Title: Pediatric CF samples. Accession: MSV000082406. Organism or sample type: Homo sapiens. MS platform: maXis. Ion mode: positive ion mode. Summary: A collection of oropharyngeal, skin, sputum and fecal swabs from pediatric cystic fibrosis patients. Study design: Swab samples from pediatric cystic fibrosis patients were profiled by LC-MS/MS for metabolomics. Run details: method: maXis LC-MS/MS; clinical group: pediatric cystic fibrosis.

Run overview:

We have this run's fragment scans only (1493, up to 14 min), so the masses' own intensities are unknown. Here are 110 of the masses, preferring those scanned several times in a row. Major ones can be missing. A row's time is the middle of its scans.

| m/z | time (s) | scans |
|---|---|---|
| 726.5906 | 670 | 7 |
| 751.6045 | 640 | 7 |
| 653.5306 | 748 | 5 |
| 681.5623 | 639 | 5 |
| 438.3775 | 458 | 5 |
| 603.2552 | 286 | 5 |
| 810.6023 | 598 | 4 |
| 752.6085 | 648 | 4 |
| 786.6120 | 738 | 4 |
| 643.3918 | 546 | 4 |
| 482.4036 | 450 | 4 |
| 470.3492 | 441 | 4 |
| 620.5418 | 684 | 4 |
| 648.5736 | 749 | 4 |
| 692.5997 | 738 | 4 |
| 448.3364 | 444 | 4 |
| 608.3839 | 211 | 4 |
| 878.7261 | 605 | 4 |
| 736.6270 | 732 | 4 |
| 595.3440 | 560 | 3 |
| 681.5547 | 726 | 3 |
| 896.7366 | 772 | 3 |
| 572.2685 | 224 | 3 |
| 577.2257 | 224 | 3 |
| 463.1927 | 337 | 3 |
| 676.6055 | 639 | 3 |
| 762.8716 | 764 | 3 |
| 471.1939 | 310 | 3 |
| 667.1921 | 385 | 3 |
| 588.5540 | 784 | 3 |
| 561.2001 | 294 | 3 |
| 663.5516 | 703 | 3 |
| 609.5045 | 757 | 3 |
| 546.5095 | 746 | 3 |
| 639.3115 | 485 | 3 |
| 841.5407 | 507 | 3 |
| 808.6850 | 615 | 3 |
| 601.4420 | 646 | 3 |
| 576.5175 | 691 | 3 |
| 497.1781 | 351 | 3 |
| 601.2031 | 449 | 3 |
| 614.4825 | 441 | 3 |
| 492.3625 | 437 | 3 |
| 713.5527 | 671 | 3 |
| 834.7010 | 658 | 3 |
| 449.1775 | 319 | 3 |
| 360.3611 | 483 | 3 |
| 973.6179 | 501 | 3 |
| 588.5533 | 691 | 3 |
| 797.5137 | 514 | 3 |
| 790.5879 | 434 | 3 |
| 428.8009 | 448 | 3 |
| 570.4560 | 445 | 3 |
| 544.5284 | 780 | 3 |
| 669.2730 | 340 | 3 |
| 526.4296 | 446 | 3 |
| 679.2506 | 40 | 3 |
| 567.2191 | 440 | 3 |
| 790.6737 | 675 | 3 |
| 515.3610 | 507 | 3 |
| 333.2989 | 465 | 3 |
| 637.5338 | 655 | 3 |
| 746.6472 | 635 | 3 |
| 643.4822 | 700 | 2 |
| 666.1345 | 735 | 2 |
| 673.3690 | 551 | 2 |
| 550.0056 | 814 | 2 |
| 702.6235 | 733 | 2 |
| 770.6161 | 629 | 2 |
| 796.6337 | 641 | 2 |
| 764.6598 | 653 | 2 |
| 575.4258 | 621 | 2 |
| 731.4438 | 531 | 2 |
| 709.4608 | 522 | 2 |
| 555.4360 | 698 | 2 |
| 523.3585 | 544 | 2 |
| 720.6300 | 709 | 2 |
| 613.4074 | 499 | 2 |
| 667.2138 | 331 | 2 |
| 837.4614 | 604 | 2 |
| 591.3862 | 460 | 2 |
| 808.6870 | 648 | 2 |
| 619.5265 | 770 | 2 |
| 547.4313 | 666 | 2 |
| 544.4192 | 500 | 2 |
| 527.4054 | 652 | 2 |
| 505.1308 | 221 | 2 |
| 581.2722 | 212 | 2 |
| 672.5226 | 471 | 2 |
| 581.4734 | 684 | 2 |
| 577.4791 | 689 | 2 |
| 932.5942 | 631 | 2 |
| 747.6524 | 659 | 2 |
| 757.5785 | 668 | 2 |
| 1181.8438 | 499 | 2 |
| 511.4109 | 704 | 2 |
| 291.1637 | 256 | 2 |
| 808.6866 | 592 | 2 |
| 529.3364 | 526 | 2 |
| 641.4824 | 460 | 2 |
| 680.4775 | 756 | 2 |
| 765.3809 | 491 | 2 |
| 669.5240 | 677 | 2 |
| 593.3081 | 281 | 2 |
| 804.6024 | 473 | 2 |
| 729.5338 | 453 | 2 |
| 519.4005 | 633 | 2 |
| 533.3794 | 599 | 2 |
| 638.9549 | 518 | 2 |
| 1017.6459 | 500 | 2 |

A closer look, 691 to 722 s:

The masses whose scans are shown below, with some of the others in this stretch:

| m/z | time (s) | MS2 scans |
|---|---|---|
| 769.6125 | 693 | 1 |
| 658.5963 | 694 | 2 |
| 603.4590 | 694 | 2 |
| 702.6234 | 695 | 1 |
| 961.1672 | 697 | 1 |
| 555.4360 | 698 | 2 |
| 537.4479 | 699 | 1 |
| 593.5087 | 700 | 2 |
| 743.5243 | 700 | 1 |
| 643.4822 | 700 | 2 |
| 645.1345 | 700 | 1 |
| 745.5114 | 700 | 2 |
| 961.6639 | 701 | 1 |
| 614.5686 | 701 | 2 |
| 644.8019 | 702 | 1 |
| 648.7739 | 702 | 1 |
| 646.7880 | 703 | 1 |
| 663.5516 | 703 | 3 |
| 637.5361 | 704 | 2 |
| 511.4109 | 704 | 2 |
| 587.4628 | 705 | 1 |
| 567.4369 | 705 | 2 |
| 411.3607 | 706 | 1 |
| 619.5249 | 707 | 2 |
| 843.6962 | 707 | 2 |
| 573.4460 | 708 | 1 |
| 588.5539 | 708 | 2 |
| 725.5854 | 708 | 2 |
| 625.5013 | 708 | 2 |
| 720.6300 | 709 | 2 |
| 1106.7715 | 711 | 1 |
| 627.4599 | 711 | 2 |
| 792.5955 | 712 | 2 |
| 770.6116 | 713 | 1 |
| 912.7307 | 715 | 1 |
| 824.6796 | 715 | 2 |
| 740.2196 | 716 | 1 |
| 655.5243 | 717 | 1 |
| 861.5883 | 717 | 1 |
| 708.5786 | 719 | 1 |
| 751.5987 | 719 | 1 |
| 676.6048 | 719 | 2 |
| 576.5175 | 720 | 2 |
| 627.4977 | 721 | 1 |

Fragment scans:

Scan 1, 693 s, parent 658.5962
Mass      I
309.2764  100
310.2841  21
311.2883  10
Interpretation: Best ion formula, uncertain: C39H80NO6+.
Structure candidates for C39H76O6 [M+NH4]+, most likely first: CCCCCCCCC=CCCCCCCCC(=O)OCCOCCOCCOCCOCCCCCCCCCCCCC (in silico) (0.15); not listed (0.85)

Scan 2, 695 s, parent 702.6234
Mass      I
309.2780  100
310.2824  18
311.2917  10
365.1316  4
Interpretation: Best ion formula, uncertain: C41H84NO7+.

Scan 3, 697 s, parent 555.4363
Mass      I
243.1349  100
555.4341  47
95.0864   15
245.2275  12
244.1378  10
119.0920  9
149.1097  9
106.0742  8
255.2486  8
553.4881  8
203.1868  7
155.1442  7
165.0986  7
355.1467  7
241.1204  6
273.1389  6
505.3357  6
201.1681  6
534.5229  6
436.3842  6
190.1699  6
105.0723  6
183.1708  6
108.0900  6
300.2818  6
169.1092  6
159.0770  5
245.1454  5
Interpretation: Fragment formulas: 243.1349 C14H20NaO2+, 159.0770 C9H12NaO+. Best ion formula, uncertain: C34H60NaO4+.

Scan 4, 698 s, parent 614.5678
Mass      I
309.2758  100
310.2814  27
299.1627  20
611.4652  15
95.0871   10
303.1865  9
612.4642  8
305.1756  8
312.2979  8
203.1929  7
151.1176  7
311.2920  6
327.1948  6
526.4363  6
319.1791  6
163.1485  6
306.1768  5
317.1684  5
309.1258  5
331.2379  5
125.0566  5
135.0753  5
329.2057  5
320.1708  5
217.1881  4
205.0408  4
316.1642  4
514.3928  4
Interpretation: Best ion formula, uncertain: C37H76NO5+. A better scan would help confirm this.

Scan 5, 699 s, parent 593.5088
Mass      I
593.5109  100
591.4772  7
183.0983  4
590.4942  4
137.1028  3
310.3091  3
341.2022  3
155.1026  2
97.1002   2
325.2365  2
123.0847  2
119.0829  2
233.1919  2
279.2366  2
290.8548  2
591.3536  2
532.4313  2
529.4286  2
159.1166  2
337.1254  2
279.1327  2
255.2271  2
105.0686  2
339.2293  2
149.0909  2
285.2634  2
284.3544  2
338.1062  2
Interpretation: Best ion formula, uncertain: C35H70NaO5+. This ion alone may not settle the call.

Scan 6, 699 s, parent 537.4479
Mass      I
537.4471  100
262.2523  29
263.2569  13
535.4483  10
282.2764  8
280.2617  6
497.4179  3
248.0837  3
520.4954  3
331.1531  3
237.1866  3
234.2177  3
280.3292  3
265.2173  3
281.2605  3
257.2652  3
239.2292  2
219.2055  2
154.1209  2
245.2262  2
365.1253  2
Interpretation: Best ion formula, uncertain: C31H62NaO5+. This ion alone may not settle the call.

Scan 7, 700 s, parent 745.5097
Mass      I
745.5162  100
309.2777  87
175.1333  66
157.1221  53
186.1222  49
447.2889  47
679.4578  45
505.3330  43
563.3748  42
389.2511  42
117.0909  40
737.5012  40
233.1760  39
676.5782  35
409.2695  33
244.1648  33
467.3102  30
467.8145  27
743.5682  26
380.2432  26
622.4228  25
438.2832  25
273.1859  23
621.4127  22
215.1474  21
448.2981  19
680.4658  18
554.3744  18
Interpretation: Small ions: 157.1221 C9H17O2+, 117.0909 C6H13O2+.

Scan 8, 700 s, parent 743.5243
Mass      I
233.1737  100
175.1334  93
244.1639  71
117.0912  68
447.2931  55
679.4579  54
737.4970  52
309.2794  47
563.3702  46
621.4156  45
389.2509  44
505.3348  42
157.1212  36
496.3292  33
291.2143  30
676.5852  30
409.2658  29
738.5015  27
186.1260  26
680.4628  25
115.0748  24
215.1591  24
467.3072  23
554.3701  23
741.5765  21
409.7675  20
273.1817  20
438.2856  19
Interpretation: Small ions: 117.0912 C6H13O2+.

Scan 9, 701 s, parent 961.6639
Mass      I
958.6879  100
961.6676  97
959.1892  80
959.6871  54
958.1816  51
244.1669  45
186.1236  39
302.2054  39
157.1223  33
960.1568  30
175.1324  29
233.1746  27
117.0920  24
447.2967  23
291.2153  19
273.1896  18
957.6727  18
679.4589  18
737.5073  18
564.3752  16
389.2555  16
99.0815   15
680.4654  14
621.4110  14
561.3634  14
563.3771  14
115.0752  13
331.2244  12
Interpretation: Small ions: 157.1223 C9H17O2+, 115.0752 C6H11O2+.

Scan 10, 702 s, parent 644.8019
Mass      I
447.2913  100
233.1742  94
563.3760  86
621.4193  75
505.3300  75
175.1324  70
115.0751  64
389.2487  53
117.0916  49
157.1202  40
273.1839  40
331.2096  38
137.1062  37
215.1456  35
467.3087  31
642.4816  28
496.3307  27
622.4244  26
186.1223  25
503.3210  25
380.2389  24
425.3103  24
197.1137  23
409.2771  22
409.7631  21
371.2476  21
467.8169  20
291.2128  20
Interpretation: Small ions: 137.1062 C8H13N2+, 115.0751 C6H11O2+.

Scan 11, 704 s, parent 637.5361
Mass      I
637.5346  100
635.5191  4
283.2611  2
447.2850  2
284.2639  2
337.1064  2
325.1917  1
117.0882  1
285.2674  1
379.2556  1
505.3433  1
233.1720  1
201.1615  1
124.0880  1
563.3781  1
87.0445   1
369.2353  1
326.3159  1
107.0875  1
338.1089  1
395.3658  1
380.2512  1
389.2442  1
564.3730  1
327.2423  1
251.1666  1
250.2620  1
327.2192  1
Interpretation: Best ion formula, uncertain: C37H74NaO6+. This ion alone may not settle the call.

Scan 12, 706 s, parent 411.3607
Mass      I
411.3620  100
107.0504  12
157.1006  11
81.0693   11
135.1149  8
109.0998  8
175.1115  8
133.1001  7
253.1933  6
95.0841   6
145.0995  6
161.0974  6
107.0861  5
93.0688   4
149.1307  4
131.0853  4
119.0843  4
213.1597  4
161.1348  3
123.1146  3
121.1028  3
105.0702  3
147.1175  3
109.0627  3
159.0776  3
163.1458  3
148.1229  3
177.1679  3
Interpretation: Composition C29H47O+; not identified further. A better scan would help confirm this.

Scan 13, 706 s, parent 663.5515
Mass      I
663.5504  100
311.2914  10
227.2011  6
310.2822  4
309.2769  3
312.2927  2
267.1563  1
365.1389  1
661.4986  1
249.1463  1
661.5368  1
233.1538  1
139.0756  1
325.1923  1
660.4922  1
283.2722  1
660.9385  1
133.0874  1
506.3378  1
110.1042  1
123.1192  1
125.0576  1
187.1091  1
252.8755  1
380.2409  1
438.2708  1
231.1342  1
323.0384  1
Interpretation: Best ion formula, uncertain: C41H75O6+. A better scan would help confirm this.

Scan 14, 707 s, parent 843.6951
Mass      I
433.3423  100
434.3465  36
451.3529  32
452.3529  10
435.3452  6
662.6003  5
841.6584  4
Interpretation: Best ion formula, uncertain: C58H92NaO2+.

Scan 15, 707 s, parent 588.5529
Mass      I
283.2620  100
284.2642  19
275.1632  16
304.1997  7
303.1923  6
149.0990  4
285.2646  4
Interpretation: Likely formula C35H70O5 ([M+NH4]+, ion C35H74NO5+).
Structure candidates for C35H70O5 [M+NH4]+, most likely first: 2-[2-(2-tridecoxyethoxy)ethoxy]ethyl hexadecanoate, CCCCCCCCCCCCCCCC(=O)OCCOCCOCCOCCCCCCCCCCCCC (0.52); not listed (0.48)

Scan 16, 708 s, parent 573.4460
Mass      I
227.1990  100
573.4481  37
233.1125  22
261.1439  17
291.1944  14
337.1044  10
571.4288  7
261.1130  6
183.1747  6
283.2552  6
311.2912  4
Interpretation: Formula candidates: C31H61N2O7+, score 0.26.

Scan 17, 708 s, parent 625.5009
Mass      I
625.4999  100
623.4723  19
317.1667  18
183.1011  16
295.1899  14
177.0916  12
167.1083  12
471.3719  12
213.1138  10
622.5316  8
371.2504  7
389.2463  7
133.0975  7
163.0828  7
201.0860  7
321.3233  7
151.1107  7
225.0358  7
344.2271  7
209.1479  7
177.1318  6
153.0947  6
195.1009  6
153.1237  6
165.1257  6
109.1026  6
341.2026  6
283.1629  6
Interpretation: Best ion formula, uncertain: C35H70NaO7+. This ion alone may not settle the call.

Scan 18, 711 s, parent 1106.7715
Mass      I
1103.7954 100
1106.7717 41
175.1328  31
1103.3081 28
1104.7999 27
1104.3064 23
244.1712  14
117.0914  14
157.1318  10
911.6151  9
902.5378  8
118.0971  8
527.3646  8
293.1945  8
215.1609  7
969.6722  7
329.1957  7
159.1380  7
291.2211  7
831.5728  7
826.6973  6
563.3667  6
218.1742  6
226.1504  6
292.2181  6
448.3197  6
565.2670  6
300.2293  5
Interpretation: Small ions: 159.1380 C9H19O2+, 118.0971 C4H12N3O+, 117.0914 C6H13O2+.

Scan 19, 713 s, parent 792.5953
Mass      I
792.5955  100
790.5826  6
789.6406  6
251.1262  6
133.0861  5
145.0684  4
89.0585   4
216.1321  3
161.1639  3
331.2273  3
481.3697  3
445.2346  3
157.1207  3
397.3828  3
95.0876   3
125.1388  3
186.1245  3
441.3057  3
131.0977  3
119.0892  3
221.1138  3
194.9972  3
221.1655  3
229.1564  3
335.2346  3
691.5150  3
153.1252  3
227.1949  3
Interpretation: Composition C44H83NNaO9+; not identified further. This ion alone may not settle the call.

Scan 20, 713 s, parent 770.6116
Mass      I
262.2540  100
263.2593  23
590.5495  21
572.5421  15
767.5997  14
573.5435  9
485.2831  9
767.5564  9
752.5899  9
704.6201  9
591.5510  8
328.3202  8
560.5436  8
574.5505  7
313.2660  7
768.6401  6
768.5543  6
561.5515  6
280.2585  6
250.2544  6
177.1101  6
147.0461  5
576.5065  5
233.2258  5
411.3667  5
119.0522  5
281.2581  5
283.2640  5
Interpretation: Precursor loses C6H12O6 to 590.5495. Composition C44H84NO9+; not identified further. A better scan would help confirm this.

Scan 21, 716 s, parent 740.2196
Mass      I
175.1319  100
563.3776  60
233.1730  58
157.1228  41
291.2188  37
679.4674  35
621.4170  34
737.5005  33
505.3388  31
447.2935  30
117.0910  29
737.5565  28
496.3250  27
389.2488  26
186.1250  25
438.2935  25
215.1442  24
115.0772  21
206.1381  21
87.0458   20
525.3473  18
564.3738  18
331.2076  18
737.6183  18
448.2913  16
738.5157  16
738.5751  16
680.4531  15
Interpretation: Small ions: 117.0910 C6H13O2+.

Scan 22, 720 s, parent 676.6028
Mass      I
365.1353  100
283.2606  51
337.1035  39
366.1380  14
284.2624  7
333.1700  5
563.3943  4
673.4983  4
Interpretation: Best ion formula, uncertain: C39H82NO7+.

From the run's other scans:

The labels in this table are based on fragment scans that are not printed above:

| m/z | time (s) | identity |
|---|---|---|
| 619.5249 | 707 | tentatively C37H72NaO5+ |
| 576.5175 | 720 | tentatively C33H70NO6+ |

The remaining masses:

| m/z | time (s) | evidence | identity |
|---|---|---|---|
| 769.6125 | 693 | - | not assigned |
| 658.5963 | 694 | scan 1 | tentatively C39H80NO6+ |
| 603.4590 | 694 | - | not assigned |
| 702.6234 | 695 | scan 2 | tentatively C41H84NO7+ |
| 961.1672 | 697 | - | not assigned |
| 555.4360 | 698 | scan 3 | tentatively C34H60NaO4+ |
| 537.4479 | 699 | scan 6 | tentatively C31H62NaO5+, in a PEG-type series, so probably a contaminant |
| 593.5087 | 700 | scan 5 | tentatively C35H70NaO5+ |
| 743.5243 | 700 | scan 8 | not assigned |
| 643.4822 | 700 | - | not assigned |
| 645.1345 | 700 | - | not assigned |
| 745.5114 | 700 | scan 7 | not assigned |
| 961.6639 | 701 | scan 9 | not assigned |
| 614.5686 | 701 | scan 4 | tentatively C37H76NO5+ |
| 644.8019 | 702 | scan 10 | not assigned |
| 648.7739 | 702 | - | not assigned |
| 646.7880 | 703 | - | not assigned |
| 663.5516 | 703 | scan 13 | tentatively C41H75O6+ |
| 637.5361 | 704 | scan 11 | tentatively C37H74NaO6+ |
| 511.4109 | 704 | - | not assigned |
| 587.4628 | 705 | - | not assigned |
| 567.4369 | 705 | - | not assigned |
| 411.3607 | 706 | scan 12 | probably C29H47O+ |
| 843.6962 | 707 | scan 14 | tentatively C58H92NaO2+ |
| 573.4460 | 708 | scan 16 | not assigned |
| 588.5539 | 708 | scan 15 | probably C35H70O5 [M+NH4]+, in a PEG-type series, so probably a contaminant |
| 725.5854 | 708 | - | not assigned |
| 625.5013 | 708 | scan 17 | tentatively C35H70NaO7+, in a PEG-type series, so probably a contaminant |
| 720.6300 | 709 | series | likely an ethoxylated polymer, in a series with steps of C2H4O |
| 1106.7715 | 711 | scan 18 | not assigned |
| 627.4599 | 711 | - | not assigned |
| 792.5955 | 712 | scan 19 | probably C44H83NNaO9+ |
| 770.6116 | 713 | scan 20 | probably C44H84NO9+ |
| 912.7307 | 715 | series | likely an ethoxylated polymer, in a series with steps of C2H4O |
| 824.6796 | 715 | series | likely an ethoxylated polymer, in a series with steps of C2H4O |
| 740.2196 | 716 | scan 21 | not assigned |
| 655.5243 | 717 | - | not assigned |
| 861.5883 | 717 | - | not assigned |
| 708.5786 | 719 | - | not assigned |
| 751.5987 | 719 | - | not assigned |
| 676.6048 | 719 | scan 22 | tentatively C39H82NO7+, in a PEG-type series, so probably a contaminant |
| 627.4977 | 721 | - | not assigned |